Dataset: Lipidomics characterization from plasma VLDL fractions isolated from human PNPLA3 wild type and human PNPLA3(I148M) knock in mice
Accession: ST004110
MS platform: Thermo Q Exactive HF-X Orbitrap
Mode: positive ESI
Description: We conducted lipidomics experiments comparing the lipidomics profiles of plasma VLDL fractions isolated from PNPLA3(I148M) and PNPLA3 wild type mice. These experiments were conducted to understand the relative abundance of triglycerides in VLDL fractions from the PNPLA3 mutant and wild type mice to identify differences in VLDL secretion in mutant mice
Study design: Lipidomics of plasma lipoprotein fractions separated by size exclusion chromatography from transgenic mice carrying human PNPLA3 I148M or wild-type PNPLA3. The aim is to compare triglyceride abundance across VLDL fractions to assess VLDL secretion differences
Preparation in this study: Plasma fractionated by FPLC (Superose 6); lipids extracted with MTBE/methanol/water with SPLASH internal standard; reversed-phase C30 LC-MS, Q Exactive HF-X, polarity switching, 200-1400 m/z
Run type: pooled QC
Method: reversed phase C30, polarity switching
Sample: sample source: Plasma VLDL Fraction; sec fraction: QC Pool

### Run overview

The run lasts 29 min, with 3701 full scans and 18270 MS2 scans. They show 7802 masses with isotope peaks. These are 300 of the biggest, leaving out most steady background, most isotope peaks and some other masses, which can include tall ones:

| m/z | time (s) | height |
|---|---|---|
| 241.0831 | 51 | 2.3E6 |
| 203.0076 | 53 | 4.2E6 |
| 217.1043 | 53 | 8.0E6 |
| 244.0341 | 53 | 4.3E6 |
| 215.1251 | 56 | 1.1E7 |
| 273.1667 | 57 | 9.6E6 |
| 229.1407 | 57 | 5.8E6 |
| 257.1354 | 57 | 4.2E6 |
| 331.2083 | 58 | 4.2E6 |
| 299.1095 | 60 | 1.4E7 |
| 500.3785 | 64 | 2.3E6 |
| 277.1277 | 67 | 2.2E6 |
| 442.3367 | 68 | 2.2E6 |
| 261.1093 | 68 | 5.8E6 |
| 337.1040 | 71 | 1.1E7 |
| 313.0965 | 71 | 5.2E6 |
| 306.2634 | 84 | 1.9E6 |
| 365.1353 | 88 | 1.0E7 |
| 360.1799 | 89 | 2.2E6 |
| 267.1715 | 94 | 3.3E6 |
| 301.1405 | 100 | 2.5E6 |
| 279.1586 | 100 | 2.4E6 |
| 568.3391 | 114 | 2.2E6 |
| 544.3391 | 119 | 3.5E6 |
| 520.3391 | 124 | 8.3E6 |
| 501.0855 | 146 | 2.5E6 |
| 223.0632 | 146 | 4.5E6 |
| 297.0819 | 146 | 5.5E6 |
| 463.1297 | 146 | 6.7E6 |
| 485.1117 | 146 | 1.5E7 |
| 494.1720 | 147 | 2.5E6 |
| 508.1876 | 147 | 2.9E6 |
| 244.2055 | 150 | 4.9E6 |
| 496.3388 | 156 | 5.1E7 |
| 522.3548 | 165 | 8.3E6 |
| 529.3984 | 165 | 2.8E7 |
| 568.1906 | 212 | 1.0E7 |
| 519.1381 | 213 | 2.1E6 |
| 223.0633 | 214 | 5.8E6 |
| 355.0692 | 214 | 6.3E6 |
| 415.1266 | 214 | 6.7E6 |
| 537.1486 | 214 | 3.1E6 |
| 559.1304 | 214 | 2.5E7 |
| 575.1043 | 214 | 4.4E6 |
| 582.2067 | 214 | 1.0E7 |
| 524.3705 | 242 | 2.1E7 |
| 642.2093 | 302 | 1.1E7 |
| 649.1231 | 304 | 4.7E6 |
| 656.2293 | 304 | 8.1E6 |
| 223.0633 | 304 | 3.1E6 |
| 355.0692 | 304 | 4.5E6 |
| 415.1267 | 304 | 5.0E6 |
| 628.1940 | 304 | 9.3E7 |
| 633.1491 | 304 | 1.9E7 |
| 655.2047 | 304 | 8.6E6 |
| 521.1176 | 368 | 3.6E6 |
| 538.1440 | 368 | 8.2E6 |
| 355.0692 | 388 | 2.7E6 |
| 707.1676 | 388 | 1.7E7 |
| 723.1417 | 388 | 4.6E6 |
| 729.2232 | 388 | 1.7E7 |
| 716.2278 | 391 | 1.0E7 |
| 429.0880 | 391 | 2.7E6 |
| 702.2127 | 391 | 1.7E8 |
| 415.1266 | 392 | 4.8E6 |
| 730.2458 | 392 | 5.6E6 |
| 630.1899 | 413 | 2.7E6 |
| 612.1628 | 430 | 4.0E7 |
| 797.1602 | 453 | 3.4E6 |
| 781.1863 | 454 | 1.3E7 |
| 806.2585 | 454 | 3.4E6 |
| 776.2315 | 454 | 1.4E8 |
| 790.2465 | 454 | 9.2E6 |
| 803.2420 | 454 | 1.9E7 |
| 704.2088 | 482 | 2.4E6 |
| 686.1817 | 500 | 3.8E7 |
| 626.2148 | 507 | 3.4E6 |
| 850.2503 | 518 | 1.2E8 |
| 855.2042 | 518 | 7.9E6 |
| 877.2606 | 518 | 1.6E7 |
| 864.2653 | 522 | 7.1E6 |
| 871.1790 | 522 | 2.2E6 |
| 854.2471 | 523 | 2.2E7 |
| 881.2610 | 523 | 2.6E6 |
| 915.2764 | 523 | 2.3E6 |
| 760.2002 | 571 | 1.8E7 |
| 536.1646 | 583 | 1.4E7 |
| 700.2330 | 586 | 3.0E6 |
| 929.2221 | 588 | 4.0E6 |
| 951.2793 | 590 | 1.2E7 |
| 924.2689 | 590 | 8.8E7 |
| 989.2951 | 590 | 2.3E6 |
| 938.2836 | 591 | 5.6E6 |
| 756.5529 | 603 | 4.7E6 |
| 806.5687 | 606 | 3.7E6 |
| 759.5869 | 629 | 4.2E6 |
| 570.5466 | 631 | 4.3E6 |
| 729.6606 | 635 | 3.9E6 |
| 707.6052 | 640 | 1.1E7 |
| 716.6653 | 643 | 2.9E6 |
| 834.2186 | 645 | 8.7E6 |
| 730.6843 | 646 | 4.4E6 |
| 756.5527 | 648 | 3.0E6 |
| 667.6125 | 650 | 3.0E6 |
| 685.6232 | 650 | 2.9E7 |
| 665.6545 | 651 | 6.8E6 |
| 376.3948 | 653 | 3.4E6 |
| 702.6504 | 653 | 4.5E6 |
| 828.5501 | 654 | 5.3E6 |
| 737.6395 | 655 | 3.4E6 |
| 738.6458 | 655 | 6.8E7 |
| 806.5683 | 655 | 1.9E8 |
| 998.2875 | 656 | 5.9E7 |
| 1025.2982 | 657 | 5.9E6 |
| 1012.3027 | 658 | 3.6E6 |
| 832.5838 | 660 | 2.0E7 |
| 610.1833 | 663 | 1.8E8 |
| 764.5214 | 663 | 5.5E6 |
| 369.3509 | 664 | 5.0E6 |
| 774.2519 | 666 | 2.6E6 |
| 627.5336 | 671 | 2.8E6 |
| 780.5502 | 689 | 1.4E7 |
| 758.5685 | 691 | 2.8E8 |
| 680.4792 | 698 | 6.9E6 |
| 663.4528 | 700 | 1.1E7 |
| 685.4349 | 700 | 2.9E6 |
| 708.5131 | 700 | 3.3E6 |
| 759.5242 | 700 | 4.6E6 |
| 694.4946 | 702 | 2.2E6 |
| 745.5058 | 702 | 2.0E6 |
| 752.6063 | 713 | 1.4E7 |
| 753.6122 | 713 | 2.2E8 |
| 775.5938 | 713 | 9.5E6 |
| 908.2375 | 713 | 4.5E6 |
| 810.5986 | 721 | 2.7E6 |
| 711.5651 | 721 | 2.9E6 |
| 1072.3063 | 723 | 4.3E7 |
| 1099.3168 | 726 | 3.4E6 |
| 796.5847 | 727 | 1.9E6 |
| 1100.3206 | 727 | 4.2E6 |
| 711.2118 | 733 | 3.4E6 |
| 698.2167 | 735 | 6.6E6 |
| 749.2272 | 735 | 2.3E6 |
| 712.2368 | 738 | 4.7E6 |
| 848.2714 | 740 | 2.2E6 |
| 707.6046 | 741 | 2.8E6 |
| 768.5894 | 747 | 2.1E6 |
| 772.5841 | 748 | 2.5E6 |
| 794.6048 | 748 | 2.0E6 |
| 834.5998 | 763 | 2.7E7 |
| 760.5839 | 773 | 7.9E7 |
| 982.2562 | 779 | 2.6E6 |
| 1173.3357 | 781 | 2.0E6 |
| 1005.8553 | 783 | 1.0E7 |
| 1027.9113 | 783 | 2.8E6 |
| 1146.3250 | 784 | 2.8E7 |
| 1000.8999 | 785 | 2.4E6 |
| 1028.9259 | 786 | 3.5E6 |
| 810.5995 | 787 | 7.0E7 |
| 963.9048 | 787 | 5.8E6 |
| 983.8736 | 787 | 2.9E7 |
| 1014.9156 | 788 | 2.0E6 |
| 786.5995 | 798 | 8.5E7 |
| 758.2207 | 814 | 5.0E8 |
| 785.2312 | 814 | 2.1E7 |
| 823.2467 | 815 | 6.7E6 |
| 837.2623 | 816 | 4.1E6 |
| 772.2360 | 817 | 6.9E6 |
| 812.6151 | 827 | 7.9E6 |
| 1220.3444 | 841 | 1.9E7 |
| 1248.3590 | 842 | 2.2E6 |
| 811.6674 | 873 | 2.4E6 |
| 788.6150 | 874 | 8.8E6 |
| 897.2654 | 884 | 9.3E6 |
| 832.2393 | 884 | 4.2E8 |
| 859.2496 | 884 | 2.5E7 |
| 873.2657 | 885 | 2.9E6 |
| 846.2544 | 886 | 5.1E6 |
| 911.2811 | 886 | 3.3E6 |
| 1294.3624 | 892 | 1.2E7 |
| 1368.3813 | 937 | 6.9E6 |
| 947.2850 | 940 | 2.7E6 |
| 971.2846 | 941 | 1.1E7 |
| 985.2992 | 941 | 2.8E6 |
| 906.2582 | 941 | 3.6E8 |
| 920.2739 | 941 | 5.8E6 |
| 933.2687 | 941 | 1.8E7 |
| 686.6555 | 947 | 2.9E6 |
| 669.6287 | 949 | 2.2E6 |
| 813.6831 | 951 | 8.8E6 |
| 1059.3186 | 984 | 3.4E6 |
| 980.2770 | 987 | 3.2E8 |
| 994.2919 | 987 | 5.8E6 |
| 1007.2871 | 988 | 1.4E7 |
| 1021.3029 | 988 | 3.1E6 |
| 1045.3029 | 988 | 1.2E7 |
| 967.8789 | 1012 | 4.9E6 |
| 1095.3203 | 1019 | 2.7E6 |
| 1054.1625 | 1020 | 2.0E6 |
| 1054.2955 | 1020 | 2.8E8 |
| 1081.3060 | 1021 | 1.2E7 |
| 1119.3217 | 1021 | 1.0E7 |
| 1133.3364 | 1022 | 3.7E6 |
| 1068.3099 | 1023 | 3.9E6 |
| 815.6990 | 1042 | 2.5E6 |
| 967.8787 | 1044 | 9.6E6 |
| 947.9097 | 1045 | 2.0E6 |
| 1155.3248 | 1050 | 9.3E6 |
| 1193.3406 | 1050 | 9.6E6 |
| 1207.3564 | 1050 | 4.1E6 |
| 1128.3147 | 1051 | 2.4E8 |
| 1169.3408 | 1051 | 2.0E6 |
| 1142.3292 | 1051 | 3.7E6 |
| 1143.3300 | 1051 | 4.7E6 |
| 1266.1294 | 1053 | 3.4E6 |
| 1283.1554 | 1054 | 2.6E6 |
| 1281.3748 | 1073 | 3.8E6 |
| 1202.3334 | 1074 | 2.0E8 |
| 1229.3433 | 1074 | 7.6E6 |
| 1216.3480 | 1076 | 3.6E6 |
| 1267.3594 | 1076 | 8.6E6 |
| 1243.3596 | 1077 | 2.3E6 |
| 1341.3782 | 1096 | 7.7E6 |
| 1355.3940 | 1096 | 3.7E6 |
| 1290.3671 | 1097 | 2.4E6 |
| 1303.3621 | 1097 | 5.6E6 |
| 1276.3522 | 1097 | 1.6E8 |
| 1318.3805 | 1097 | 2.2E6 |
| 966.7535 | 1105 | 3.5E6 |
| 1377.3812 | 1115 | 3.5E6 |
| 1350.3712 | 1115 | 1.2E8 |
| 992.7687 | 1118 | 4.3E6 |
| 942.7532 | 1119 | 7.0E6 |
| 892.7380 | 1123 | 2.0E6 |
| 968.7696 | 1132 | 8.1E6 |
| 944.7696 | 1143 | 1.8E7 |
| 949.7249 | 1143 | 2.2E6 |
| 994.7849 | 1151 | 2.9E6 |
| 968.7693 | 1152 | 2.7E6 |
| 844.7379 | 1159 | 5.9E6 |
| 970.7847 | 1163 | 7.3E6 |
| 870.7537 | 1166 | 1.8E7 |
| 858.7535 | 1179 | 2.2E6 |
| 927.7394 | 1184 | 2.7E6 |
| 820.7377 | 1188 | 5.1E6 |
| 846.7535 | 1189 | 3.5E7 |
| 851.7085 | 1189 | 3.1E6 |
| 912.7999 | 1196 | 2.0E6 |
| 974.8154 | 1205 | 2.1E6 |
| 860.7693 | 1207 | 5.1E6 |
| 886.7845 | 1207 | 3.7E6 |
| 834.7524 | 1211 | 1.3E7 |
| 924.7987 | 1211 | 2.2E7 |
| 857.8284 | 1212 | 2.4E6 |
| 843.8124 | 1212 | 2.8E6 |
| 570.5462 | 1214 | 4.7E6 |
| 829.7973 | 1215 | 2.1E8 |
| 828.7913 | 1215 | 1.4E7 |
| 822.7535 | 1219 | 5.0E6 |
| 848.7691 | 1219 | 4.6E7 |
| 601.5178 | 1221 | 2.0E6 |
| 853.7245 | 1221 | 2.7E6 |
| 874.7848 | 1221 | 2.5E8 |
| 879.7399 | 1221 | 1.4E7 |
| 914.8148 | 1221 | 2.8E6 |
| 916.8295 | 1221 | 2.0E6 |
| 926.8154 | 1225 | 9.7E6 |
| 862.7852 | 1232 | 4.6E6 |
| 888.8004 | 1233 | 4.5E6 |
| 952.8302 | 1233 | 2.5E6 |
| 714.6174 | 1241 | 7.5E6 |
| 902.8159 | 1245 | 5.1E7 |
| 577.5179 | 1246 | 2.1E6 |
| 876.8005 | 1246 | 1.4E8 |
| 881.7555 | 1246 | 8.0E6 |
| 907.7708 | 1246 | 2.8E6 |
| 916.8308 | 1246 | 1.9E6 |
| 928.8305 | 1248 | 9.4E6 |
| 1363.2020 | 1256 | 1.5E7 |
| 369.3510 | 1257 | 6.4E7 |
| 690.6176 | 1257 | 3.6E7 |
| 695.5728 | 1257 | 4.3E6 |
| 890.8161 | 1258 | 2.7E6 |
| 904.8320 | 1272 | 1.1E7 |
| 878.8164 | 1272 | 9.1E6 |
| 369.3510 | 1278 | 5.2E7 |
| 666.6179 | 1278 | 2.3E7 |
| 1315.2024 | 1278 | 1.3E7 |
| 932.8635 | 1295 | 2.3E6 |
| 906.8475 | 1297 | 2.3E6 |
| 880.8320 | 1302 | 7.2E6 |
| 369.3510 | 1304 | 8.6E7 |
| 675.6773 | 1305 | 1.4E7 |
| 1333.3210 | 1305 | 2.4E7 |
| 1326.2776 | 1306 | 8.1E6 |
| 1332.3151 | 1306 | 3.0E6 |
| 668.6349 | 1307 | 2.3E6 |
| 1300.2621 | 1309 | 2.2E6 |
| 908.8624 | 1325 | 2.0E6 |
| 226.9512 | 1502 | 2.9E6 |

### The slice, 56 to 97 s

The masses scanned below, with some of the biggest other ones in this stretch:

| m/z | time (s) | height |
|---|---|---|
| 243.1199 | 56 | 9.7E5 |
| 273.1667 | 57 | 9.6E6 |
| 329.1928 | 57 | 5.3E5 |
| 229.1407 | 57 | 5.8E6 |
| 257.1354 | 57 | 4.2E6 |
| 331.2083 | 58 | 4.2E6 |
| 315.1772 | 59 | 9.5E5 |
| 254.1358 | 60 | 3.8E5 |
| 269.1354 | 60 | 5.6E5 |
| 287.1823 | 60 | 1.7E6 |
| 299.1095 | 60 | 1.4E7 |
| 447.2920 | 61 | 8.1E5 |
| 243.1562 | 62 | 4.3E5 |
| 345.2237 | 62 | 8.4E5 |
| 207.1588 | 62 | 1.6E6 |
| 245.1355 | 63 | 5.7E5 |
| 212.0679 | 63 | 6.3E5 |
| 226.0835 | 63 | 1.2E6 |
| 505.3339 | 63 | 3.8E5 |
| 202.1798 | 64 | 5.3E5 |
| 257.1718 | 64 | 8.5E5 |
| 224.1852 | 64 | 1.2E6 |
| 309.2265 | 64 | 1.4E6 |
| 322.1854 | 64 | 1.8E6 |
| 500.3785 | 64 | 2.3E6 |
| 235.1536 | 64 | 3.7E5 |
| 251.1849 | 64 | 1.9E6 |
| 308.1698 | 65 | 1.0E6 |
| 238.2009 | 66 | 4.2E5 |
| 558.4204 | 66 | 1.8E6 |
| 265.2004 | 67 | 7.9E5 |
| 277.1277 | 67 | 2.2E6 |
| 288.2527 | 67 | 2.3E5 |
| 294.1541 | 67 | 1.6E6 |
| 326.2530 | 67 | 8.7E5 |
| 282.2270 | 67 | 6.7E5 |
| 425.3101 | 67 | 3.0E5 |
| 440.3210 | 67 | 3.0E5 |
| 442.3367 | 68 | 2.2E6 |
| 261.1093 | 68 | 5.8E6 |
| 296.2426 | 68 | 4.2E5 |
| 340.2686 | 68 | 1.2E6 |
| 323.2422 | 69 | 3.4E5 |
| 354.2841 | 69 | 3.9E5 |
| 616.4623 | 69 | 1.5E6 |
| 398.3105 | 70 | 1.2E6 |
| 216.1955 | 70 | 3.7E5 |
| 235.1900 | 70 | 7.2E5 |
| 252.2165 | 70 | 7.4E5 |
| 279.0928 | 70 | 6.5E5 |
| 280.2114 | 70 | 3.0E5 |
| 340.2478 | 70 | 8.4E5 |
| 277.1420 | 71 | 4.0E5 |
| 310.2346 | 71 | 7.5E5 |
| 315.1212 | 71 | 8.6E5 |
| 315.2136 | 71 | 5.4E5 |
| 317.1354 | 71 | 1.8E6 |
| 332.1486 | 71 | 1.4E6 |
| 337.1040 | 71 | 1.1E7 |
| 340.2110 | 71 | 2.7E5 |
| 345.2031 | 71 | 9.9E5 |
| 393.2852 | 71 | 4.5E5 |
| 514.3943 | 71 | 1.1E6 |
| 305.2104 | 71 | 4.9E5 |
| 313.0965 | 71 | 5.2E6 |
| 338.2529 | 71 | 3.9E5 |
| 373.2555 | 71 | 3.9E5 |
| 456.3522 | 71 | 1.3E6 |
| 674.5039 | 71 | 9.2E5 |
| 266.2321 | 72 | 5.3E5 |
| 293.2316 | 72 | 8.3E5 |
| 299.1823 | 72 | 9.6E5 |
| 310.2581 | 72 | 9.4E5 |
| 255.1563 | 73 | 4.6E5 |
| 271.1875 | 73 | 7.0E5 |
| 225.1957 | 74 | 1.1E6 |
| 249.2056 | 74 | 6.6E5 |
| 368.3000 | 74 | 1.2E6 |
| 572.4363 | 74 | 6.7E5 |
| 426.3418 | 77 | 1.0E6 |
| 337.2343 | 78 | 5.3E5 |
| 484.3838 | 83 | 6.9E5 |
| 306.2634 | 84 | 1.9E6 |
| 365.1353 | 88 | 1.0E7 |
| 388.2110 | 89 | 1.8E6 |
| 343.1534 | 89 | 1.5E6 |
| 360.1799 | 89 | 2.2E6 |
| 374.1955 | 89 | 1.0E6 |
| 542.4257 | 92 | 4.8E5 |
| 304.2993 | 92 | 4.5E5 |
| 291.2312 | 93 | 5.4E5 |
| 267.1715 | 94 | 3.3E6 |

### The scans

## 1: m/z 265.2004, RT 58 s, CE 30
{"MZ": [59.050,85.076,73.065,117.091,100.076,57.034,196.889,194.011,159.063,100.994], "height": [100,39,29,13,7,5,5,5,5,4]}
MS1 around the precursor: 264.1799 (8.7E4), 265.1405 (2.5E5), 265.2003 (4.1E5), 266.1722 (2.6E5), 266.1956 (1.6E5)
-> C13H29O5+; most likely C13H28O5 as [M+H]+. No structure assigned. Class: Organooxygen compounds.
Candidates for C13H28O5 [M+H]+, with the chance of each: 8% COCC(C)OCC(C)OCC(C)OCC(C)O; 8% 2-[2-[2-(2-methoxypropoxy)propoxy]propoxy]propan-1-ol, COC(C)COC(C)COC(C)COC(C)CO; 84% not listed
Assigned peaks: 117.091 C6H13O2+; 73.065 C4H9O+; 59.050 C3H7O+; 57.034 C3H5O+

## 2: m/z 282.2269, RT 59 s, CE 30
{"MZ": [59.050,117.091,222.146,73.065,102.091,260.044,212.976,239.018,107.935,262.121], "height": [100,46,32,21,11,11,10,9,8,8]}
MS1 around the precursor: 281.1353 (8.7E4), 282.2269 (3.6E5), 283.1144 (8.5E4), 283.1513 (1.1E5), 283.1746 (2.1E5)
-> Comes out with scan 1, and together they fit one molecule, C13H28O5, as [M+H]+ there and [M+NH4]+ here. So this ion is probably C13H32NO5+.
Assigned peaks: 117.091 C6H13O2+; 73.065 C4H9O+; 59.050 C3H7O+

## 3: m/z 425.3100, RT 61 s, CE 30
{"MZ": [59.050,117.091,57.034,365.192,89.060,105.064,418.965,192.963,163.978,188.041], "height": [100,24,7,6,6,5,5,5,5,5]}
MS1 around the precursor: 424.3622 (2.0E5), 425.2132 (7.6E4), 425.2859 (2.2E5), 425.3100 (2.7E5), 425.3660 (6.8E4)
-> Tentatively PPG (7), CC(O)COC(C)COC(C)COC(C)COC(C)COC(C)COC(C)CO or a related isomer (C21H44O8, [M+H]+). This spectrum alone may not be enough to confirm it. The spectrum may be mixed.
Candidates for C21H44O8 [M+H]+, with the chance of each: 42% PPG (7), CC(O)COC(C)COC(C)COC(C)COC(C)COC(C)COC(C)CO; 58% not listed
Assigned peaks: 117.091 C6H13O2+; 89.060 C4H9O2+; 59.050 C3H7O+; 57.034 C3H5O+

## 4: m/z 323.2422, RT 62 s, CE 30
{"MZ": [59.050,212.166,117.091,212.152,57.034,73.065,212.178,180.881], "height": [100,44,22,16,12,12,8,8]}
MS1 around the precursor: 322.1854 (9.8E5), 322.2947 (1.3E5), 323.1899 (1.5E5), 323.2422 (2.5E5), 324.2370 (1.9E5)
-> By mass alone: 117.091 C6H13O2+, 73.065 C4H9O+. The spectrum may be mixed.

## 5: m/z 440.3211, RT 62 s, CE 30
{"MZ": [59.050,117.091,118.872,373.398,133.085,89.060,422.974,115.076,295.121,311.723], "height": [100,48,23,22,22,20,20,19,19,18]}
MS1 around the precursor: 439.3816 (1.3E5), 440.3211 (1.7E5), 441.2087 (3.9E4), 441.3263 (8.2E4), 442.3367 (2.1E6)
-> Tentative composition C21H46NO8+. This spectrum alone may not be enough to confirm it.
Assigned peaks: 133.085 C6H13O3+; 117.091 C6H13O2+; 115.076 C6H11O2+; 89.060 C4H9O2+; 59.050 C3H7O+

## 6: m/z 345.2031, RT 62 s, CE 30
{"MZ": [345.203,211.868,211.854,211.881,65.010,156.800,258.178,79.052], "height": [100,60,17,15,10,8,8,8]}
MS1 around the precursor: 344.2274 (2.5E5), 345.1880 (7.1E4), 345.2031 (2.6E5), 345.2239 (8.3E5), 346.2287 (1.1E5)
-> Composition C19H30NaO4+; not identified further. Another ion of the same compound would help confirm this. The spectrum may be mixed.

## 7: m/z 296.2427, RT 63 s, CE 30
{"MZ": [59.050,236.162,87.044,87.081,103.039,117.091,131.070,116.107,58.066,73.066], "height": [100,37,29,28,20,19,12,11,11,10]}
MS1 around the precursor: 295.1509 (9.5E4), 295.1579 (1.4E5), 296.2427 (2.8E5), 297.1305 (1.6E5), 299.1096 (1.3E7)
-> Tentative composition C14H34NO5+.
Assigned peaks: 131.070 C6H11O3+; 117.091 C6H13O2+; 116.107 C6H14NO+; 103.039 C4H7O3+; 87.081 C5H11O+; 87.044 C4H7O2+; 73.066 C4H9O+; 59.050 C3H7O+; 58.066 C3H8N+

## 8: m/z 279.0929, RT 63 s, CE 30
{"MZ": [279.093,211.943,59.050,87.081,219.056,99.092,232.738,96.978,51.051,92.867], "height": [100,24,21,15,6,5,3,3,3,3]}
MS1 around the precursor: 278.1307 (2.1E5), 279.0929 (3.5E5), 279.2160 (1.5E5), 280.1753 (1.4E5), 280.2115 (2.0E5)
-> By mass alone: 99.092 C5H11N2+, 59.050 C3H7O+. The spectrum may be mixed.

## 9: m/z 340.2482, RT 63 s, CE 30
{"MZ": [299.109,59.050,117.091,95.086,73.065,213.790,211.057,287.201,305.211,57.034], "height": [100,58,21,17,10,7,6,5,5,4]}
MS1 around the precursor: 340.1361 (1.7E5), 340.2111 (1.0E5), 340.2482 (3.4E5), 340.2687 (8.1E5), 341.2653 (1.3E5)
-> C19H34NO4+; most likely C19H30O4 as [M+NH4]+. No structure assigned. Some main peaks are unassigned, so the spectrum may be mixed. The spectrum may be mixed.

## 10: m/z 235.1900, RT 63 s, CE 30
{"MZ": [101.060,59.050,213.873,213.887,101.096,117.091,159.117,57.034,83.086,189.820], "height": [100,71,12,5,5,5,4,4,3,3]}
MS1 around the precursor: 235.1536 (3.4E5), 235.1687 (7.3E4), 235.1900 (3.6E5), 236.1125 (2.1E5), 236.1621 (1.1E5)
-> Tentative composition C12H27O4+. The spectrum may be mixed.
Candidates for C12H26O4 [M+H]+, with the chance of each: 17% CC(O)COC(C)COC(C)COC(C)C; 7% CCC(O)OC(C)COC(C)COC(C)C; 5% 2-[2-(2-propoxypropoxy)propoxy]propan-1-ol, CCCOC(C)COC(C)COC(C)CO; 4% CCCOC(C)COCC(C)OCC(C)O (in silico); 67% not listed
Assigned peaks: 117.091 C6H13O2+; 101.096 C6H13O+; 101.060 C5H9O2+; 59.050 C3H7O+; 57.034 C3H5O+

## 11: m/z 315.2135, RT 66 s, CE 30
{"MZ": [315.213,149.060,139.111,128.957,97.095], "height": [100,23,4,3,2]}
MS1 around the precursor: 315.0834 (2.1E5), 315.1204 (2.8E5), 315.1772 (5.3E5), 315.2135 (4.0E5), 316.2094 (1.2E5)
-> Composition C15H32NaO5+; not identified further. Another ion of the same compound would help confirm this. The spectrum may be mixed.

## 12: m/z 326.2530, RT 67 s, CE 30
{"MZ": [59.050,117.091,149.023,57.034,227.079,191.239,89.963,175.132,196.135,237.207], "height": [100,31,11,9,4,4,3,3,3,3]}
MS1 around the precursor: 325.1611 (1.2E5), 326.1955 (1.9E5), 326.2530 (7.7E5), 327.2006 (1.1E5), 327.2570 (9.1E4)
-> [M+NH4]+ of C15H32O6; best candidate, uncertain: PPG (5), CC(O)COC(C)COC(C)COC(C)COC(C)CO. Class: Organooxygen compounds.
Candidates for C15H32O6 [M+NH4]+, with the chance of each: 69% PPG (5), CC(O)COC(C)COC(C)COC(C)COC(C)CO; 9% OCCCOCCCOCCCOCCCOCCCO; 3% CC(O)COCC(C)OC(C)COCC(C)OC(C)CO; 19% not listed
Assigned peaks: 117.091 C6H13O2+; 59.050 C3H7O+; 57.034 C3H5O+

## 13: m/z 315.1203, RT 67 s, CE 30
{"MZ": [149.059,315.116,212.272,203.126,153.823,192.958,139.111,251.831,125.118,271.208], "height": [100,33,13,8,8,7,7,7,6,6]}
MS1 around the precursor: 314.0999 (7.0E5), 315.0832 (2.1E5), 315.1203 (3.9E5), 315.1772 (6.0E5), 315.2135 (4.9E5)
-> Candidate ion formulas, none certain: C11H24O8P+ 0.10. The spectrum may be mixed.

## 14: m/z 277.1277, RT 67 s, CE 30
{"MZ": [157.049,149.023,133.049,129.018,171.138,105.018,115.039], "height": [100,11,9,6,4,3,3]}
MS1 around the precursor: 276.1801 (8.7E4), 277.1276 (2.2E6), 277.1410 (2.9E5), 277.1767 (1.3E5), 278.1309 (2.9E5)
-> Neutral formula C12H20O7 ([M+H]+); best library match Triethyl citrate, SMILES CCOC(=O)CC(O)(CC(=O)OCC)C(=O)OCC. Class: Carboxylic acids and derivatives.
Assigned peaks: 157.049 C7H9O4+; 133.049 C5H9O4+; 129.018 C5H5O4+; 115.039 C5H7O3+; 105.018 C3H5O4+

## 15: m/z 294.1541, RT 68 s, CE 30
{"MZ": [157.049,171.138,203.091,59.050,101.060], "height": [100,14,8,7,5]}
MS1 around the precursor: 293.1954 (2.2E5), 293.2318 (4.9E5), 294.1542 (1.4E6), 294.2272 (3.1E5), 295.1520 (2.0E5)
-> Appears at about the same time as scan 14, and together they fit one molecule, C12H20O7, as [M+H]+ there and [M+NH4]+ here. [M+NH4]+ of C12H20O7, probably Triethyl citrate, CCOC(=O)CC(O)(CC(=O)OCC)C(=O)OCC. Class: Carboxylic acids and derivatives.
Candidates for C12H20O7 [M+NH4]+, with the chance of each: 85% Triethyl citrate, CCOC(=O)CC(O)(CC(=O)OCC)C(=O)OCC; 15% not listed
Assigned peaks: 203.091 C9H15O5+ (loss of C3H9NO2); 171.138 C10H19O2+; 157.049 C7H9O4+; 101.060 C5H9O2+; 59.050 C3H7O+

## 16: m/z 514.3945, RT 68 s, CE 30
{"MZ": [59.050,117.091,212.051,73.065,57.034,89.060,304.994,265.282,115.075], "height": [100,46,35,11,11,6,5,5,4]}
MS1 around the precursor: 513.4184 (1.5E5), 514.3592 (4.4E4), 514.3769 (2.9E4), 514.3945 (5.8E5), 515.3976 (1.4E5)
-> C25H56NO9+; most likely C25H52O9 as [M+NH4]+. No structure assigned. Class: Organooxygen compounds.
Candidates for C25H52O9 [M+NH4]+, with the chance of each: 16% COC(C)COC(C)COC(C)COC(C)COC(C)COC(C)COC(C)COC(C)CO; 9% COCC(C)OCC(C)OCC(C)OCC(C)OCC(C)OCC(C)OCC(C)OCC(C)O; 75% not listed
Assigned peaks: 117.091 C6H13O2+; 115.075 C6H11O2+; 89.060 C4H9O2+; 73.065 C4H9O+; 59.050 C3H7O+; 57.034 C3H5O+

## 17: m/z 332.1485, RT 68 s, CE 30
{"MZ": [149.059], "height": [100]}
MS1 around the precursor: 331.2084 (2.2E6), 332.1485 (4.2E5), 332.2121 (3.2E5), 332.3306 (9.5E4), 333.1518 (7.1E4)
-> Composition C18H22NO5+; not identified further.
Assigned peaks: 149.059 C9H9O2+

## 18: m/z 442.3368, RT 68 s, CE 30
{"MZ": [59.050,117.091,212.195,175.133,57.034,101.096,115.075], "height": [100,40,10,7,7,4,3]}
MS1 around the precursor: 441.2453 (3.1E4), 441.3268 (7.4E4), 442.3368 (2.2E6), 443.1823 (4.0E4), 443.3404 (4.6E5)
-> Elutes with scan 3, and together they fit one molecule, C21H44O8, as [M+H]+ there and [M+NH4]+ here. [M+NH4]+ of C21H44O8, probably PPG (7), CC(O)COC(C)COC(C)COC(C)COC(C)COC(C)COC(C)CO. Class: Organooxygen compounds.
Candidates for C21H44O8 [M+NH4]+, with the chance of each: 85% PPG (7), CC(O)COC(C)COC(C)COC(C)COC(C)COC(C)COC(C)CO; 3% CC(O)COCC(C)OCC(C)OCC(C)OCC(C)OCC(C)OCC(C)O; 12% not listed
Assigned peaks: 175.133 C9H19O3+; 117.091 C6H13O2+; 59.050 C3H7O+; 57.034 C3H5O+

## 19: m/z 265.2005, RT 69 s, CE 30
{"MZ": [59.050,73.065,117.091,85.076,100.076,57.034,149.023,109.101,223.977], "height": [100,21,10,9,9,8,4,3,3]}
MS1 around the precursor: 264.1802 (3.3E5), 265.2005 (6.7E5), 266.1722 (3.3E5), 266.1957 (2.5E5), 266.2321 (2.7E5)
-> C13H29O5+; most likely C13H28O5 as [M+H]+. No structure assigned. Class: Organooxygen compounds.
Candidates for C13H28O5 [M+H]+, with the chance of each: 9% COCC(C)OCC(C)OCC(C)OCC(C)O; 8% 2-[2-[2-(2-methoxypropoxy)propoxy]propoxy]propan-1-ol, COC(C)COC(C)COC(C)COC(C)CO; 83% not listed
Assigned peaks: 117.091 C6H13O2+; 73.065 C4H9O+; 59.050 C3H7O+; 57.034 C3H5O+

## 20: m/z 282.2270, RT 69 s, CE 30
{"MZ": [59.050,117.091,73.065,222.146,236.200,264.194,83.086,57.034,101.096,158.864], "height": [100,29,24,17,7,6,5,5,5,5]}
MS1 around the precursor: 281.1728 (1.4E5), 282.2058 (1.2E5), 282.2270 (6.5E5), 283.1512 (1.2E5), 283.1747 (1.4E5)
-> Comes out with scan 1, and the two masses fit one molecule, C13H28O5, as [M+H]+ there and [M+NH4]+ here. The ion is then C13H32NO5+.
Assigned peaks: 117.091 C6H13O2+; 101.096 C6H13O+; 83.086 C6H11+; 73.065 C4H9O+; 59.050 C3H7O+; 57.034 C3H5O+

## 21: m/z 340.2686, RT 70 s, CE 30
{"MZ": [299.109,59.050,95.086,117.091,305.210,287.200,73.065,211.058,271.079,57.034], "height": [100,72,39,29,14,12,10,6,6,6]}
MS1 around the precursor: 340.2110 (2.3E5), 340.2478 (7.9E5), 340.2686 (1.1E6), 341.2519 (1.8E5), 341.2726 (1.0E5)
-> By mass alone: 117.091 C6H13O2+, 95.086 C7H11+, 73.065 C4H9O+. The spectrum may be mixed.

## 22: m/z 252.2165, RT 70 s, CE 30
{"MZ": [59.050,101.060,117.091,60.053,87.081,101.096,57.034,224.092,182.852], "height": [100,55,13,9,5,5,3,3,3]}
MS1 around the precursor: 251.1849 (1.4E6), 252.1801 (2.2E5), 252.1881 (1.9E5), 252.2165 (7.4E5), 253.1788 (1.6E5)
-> No confident match or formula.

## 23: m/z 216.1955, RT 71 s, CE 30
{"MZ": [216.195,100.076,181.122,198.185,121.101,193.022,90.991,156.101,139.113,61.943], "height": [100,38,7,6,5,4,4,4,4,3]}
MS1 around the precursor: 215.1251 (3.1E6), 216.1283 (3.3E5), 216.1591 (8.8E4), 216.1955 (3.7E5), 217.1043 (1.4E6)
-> Composition C12H26NO2+; not identified further.
Assigned peaks: 216.195 precursor; 198.185 C12H24NO+ (loss of H2O); 121.101 C9H13+; 100.076 C5H10NO+

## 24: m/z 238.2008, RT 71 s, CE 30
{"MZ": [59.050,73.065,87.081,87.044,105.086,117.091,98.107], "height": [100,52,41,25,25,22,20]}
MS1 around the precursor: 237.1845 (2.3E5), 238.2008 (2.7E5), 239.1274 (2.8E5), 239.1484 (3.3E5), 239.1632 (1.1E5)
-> No annotation.

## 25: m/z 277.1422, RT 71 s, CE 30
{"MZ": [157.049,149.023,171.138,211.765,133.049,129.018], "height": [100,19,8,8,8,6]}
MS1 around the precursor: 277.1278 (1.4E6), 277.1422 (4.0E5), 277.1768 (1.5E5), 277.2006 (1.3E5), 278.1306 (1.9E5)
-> By mass alone: 149.023 C8H5O3+, 133.049 C5H9O4+, 129.018 C5H5O4+. Possible markers: 149.023 (phthalate). The spectrum may be mixed.

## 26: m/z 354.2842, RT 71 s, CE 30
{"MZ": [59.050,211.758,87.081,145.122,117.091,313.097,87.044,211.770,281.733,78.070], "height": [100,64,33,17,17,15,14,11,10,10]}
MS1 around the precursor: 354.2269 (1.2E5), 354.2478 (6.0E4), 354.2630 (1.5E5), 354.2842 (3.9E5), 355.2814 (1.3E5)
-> Tentative composition C17H40NO6+. This spectrum alone may not be enough to confirm it. The spectrum may be mixed.
Assigned peaks: 145.122 C8H17O2+; 117.091 C6H13O2+; 87.081 C5H11O+; 87.044 C4H7O2+; 59.050 C3H7O+

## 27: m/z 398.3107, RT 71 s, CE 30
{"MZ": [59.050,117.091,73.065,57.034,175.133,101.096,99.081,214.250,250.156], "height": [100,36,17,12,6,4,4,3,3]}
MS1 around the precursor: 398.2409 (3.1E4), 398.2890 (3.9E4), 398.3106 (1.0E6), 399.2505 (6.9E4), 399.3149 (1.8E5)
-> Tentatively COC(C)COC(C)COC(C)COC(C)COC(C)COC(C)CO or a related isomer (C19H40O7, [M+NH4]+). Class: Organooxygen compounds.
Candidates for C19H40O7 [M+NH4]+, with the chance of each: 6% COC(C)COC(C)COC(C)COC(C)COC(C)COC(C)CO; 4% COCC(C)OCC(C)OCC(C)OCC(C)OCC(C)OCC(C)O; 90% not listed
Assigned peaks: 175.133 C9H19O3+; 117.091 C6H13O2+; 73.065 C4H9O+; 59.050 C3H7O+; 57.034 C3H5O+

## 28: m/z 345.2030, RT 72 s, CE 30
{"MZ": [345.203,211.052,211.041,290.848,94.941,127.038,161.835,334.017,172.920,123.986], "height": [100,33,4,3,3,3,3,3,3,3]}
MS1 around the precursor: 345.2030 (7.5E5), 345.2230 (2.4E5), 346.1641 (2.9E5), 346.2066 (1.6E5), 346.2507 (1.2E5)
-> Appears at about the same time as scan 9, and the two masses fit one molecule, C19H30O4, as [M+NH4]+ there and [M+Na]+ here. That would make the ion C19H30NaO4+.

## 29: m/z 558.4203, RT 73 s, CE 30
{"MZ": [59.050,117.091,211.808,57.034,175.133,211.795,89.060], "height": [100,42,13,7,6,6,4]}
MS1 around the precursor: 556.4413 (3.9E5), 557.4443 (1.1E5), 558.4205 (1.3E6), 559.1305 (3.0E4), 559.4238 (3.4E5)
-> C27H56O10, seen as [M+NH4]+; assigned to PPG (9), CC(O)COC(C)COC(C)COC(C)COC(C)COC(C)COC(C)COC(C)COC(C)CO. Class: Organooxygen compounds.
Candidates for C27H56O10 [M+NH4]+, with the chance of each: 96% PPG (9), CC(O)COC(C)COC(C)COC(C)COC(C)COC(C)COC(C)COC(C)COC(C)CO; 4% not listed
Assigned peaks: 175.133 C9H19O3+; 117.091 C6H13O2+; 89.060 C4H9O2+; 59.050 C3H7O+; 57.034 C3H5O+

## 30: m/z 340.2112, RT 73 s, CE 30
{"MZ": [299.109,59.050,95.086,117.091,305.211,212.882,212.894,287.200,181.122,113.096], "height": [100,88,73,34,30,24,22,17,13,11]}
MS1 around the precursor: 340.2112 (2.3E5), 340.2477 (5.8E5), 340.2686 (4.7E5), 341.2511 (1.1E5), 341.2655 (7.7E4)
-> By mass alone: 117.091 C6H13O2+, 113.096 C7H13O+, 95.086 C7H11+, 59.050 C3H7O+. The spectrum may be mixed.

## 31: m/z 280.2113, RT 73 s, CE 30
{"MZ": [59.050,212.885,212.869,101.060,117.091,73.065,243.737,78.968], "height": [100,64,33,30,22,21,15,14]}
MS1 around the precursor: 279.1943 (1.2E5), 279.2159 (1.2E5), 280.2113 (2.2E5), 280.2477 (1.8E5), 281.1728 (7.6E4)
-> By mass alone: 117.091 C6H13O2+, 73.065 C4H9O+. The spectrum may be mixed.

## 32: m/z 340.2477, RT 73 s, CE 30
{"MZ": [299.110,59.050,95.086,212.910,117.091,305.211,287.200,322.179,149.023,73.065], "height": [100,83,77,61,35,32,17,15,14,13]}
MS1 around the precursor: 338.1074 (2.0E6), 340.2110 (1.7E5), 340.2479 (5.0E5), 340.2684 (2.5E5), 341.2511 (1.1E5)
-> C19H34NO4+; most likely C19H30O4 as [M+NH4]+. No structure assigned. The spectrum may be mixed.
Assigned peaks: 305.211 C19H29O3+ (loss of H2O + NH3); 287.200 C19H27O2+ (loss of 2 H2O + NH3); 149.023 C8H5O3+; 117.091 C6H13O2+; 95.086 C7H11+; 73.065 C4H9O+; 59.050 C3H7O+

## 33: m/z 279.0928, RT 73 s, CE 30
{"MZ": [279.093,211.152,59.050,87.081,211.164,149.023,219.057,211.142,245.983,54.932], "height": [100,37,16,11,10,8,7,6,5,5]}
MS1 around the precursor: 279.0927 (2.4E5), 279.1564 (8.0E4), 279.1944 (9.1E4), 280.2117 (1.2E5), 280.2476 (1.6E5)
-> Not annotated. The spectrum may be mixed.

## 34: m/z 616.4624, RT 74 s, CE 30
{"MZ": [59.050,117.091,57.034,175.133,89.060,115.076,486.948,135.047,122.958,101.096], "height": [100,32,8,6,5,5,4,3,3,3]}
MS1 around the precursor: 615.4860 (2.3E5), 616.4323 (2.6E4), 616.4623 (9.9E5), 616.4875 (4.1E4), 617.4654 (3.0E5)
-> [M+NH4]+ of C30H62O11, probably PPG (10), CC(O)COC(C)COC(C)COC(C)COC(C)COC(C)COC(C)COC(C)COC(C)COC(C)CO. Class: Organooxygen compounds.
Candidates for C30H62O11 [M+NH4]+, with the chance of each: 80% PPG (10), CC(O)COC(C)COC(C)COC(C)COC(C)COC(C)COC(C)COC(C)COC(C)COC(C)CO; 6% CC(O)COC(C)COC(C)COC(C)COC(C)COCC(C)OCC(C)OCC(C)OCC(C)OCC(C)O; 14% not listed
Assigned peaks: 175.133 C9H19O3+; 117.091 C6H13O2+; 115.076 C6H11O2+; 89.060 C4H9O2+; 59.050 C3H7O+; 57.034 C3H5O+

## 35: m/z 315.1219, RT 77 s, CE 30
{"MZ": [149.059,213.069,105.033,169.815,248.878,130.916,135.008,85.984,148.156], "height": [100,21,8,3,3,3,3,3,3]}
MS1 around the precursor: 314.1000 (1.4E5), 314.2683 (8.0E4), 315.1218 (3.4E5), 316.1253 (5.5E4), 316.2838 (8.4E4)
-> Elutes with scan 17, and the two masses fit one molecule, C18H18O5, as [M+NH4]+ there and [M+H]+ here. Going by this scan only: Candidate ion formulas, none certain: C18H19O5+ 0.82. Top candidate: [M+H]+ of C18H18O5. If C18H19O5+: fragments: 213.069 C17H9+, 149.059 C9H9O2+, 105.033 C7H5O+.

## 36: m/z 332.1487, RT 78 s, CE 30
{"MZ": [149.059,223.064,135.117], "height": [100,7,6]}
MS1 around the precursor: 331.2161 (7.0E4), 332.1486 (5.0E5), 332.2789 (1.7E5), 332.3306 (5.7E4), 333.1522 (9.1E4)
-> Tentative composition C18H22NO5+.
Assigned peaks: 149.059 C9H9O2+; 135.117 C10H15+

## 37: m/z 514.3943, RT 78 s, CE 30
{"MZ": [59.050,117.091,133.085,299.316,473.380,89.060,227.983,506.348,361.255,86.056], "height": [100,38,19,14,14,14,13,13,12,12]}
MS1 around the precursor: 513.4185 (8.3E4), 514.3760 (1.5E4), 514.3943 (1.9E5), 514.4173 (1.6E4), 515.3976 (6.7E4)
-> C25H56NO9+; most likely C25H52O9 as [M+NH4]+. No structure assigned. Class: Organooxygen compounds. A better scan would help confirm this.
Candidates for C25H52O9 [M+NH4]+, with the chance of each: 14% COC(C)COC(C)COC(C)COC(C)COC(C)COC(C)COC(C)COC(C)CO; 7% COCC(C)OCC(C)OCC(C)OCC(C)OCC(C)OCC(C)OCC(C)OCC(C)O; 79% not listed
Assigned peaks: 133.085 C6H13O3+; 117.091 C6H13O2+; 89.060 C4H9O2+; 59.050 C3H7O+

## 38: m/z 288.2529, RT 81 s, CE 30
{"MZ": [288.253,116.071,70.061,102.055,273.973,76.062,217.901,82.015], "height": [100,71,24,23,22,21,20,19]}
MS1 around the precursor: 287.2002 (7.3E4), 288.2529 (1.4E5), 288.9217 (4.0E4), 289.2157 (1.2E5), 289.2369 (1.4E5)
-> Tentative composition C16H34NO3+.

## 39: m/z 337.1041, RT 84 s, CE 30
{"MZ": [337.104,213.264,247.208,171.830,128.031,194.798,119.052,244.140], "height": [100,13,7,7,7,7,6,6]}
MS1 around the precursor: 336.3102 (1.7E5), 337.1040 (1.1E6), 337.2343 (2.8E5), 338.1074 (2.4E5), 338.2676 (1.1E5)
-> This mass peaks at the same time as that of scan 17, and together they fit one molecule, C18H18O5, as [M+NH4]+ there and [M+Na]+ here. So this ion is probably C18H18NaO5+.

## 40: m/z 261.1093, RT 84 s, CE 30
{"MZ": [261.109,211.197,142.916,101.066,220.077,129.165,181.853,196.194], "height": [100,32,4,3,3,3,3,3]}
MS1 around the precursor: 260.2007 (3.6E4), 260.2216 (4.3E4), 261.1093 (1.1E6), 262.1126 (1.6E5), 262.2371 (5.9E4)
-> Tentative composition C13H18NaO4+. Another ion of the same compound would help confirm this.

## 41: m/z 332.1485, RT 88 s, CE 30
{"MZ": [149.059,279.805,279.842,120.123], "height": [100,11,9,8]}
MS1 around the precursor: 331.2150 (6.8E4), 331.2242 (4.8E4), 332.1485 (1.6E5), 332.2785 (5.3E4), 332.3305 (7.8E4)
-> Composition C18H22NO5+; not identified further.
Assigned peaks: 149.059 C9H9O2+

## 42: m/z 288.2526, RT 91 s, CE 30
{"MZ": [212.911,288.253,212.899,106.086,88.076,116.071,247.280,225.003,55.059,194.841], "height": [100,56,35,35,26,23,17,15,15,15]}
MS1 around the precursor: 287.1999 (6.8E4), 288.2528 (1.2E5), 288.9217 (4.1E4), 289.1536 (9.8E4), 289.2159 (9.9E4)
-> Tentative composition C16H34NO3+. A better scan would help confirm this. Some main peaks are unassigned, so the spectrum may be mixed.

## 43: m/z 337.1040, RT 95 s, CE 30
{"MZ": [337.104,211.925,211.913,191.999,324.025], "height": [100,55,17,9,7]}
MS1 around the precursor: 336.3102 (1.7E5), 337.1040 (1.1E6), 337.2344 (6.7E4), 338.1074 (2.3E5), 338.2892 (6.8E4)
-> This mass peaks at the same time as that of scan 17, and the two masses fit one molecule, C18H18O5, as [M+NH4]+ there and [M+Na]+ here. The ion is then C18H18NaO5+.

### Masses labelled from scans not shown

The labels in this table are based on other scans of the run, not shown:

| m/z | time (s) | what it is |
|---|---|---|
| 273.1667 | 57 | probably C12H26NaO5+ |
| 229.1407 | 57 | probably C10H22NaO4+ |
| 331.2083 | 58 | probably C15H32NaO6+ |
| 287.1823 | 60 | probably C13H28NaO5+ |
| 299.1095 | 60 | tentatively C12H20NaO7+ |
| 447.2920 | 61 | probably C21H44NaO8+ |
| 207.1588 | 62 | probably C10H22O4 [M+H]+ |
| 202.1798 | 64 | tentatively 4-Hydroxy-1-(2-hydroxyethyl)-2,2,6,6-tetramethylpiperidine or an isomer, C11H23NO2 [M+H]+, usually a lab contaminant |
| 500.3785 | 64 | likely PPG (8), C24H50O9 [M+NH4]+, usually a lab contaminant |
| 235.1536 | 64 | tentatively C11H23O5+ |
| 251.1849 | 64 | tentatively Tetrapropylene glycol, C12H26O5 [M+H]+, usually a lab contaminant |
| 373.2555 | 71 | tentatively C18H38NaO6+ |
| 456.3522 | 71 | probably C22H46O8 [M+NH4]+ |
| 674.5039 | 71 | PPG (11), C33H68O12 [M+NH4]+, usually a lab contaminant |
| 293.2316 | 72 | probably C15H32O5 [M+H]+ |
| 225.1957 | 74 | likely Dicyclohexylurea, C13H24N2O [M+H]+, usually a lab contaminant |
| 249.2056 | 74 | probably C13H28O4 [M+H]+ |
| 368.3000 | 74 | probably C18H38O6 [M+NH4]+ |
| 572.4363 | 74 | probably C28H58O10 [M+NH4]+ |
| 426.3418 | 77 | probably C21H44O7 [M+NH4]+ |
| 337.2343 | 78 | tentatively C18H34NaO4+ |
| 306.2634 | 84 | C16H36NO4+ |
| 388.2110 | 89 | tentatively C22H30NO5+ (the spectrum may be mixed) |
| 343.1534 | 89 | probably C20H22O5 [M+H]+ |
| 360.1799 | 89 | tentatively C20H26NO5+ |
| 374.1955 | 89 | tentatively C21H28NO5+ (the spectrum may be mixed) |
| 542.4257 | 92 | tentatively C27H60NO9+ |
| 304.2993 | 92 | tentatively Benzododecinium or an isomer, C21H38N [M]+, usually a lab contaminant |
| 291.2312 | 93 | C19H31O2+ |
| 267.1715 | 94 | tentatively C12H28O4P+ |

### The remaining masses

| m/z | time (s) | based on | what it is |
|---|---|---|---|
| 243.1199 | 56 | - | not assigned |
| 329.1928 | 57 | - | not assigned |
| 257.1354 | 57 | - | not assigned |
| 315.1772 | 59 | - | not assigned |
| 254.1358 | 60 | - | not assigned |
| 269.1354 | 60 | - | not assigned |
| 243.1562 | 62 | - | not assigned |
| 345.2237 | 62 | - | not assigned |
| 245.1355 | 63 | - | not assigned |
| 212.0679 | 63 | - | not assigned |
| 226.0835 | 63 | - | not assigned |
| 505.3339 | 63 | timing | probably [M+Na]+ of the molecule that gives 500.3785 (likely PPG (8)), usually a lab contaminant |
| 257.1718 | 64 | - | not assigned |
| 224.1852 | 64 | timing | probably [M+NH4]+ of the molecule that gives 207.1588 (C10H22O4) |
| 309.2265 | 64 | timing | probably [M+H]+ of the molecule that gives 326.2530 (tentatively PPG (5)), usually a lab contaminant |
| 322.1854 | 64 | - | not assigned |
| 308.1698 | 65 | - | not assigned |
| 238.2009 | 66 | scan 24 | not assigned |
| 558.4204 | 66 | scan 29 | PPG (9), C27H56O10 [M+NH4]+, usually a lab contaminant |
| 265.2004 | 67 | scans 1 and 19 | probably C13H28O5 [M+H]+ |
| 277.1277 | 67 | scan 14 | putatively Triethyl citrate, C12H20O7 [M+H]+, usually a lab contaminant |
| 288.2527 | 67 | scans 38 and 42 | tentatively C16H34NO3+ |
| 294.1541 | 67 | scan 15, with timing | probably [M+NH4]+ of the molecule that gives 277.1277 (putatively Triethyl citrate), usually a lab contaminant |
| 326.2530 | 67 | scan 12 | tentatively PPG (5), C15H32O6 [M+NH4]+, usually a lab contaminant |
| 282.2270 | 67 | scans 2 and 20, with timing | probably [M+NH4]+ of the molecule that gives 265.2004 (C13H28O5) |
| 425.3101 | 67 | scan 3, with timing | probably [M+H]+ of the molecule that gives 442.3367 (likely PPG (7)), usually a lab contaminant |
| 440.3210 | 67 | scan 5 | tentatively C21H46NO8+ |
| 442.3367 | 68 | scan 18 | likely PPG (7), C21H44O8 [M+NH4]+, usually a lab contaminant |
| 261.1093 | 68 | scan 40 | tentatively C13H18NaO4+ |
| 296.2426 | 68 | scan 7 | tentatively C14H34NO5+ |
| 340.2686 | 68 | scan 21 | not assigned |
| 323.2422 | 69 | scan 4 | not assigned |
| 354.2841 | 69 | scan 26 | tentatively C17H40NO6+ (the spectrum may be mixed), in a PEG-type series, so probably a contaminant |
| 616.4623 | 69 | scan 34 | likely PPG (10), C30H62O11 [M+NH4]+, usually a lab contaminant |
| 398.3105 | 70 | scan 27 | tentatively COC(C)COC(C)COC(C)COC(C)COC(C)COC(C)CO or an isomer, C19H40O7 [M+NH4]+, usually a lab contaminant |
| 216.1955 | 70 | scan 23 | C12H26NO2+ |
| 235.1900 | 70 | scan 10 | tentatively C12H27O4+ (the spectrum may be mixed) |
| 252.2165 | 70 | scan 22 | not assigned |
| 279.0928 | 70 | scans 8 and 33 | not assigned |
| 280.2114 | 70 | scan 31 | not assigned |
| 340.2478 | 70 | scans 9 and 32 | probably C19H30O4 [M+NH4]+ (the spectrum may be mixed) |
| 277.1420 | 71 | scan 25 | not assigned |
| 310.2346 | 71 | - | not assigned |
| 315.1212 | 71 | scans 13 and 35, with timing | probably [M+H]+ of the molecule that gives 337.1040 (C18H18O5) |
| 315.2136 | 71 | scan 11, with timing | probably [M+Na]+ of the molecule that gives 293.2316 (C15H32O5) |
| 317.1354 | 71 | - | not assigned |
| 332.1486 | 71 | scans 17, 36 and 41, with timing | probably [M+NH4]+ of the molecule that gives 337.1040 (C18H18O5) |
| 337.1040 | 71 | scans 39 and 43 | probably C18H18NaO5+, which with 315.1212 and 332.1486 fits [M+Na]+ of C18H18O5 |
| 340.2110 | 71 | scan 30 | not assigned |
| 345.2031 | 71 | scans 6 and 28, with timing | probably [M+Na]+ of the molecule that gives 340.2478 (C19H30O4) |
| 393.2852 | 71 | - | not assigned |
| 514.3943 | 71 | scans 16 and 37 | probably C25H52O9 [M+NH4]+ |
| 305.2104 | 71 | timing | probably [M+H-H2O]+ of the molecule that gives 340.2478 (C19H30O4) |
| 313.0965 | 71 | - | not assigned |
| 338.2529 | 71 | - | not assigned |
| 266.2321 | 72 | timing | probably [M+NH4]+ of the molecule that gives 249.2056 (C13H28O4) |
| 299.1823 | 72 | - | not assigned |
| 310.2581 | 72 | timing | probably [M+NH4]+ of the molecule that gives 293.2316 (C15H32O5) |
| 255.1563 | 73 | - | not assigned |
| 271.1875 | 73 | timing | probably [M+Na]+ of the molecule that gives 249.2056 (C13H28O4) |
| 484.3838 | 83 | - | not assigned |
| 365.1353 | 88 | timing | probably [M+Na]+ of the molecule that gives 343.1534 (C20H22O5) |

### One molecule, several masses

- At 62 s, 2 masses probably come from one molecule, C10H22O4: 207.1588 [M+H]+ and 224.1852 [M+NH4]+.
- At 64 s, 2 masses probably come from one molecule, likely PPG (8) (C24H50O9), usually a lab contaminant: 500.3785 [M+NH4]+ and 505.3339 [M+Na]+.
- At 67 s, 2 masses probably come from one molecule, putatively Triethyl citrate (C12H20O7), usually a lab contaminant: 277.1277 [M+H]+ and 294.1541 [M+NH4]+.
- At 67 s, 2 masses probably come from one molecule, tentatively PPG (5) (C15H32O6), usually a lab contaminant: 326.2530 [M+NH4]+ and 309.2265 [M+H]+.
- At 67 s, 2 masses probably come from one molecule, C13H28O5: 265.2004 [M+H]+ and 282.2270 [M+NH4]+.
- At 68 s, 2 masses probably come from one molecule, likely PPG (7) (C21H44O8), usually a lab contaminant: 442.3367 [M+NH4]+ and 425.3101 [M+H]+.
- At 70 s, 3 masses probably come from one molecule, C19H30O4: 340.2478 [M+NH4]+, 345.2031 [M+Na]+ and 305.2104 [M+H-H2O]+.
- At 71 s, 3 masses probably come from one molecule, C18H18O5: 337.1040 [M+Na]+, 315.1212 [M+H]+ and 332.1486 [M+NH4]+.
- At 72 s, 3 masses probably come from one molecule, C15H32O5: 293.2316 [M+H]+, 315.2136 [M+Na]+ and 310.2581 [M+NH4]+.
- At 74 s, 3 masses probably come from one molecule, C13H28O4: 249.2056 [M+H]+, 271.1875 [M+Na]+ and 266.2321 [M+NH4]+.
- At 89 s, 2 masses probably come from one molecule, C20H22O5: 343.1534 [M+H]+ and 365.1353 [M+Na]+.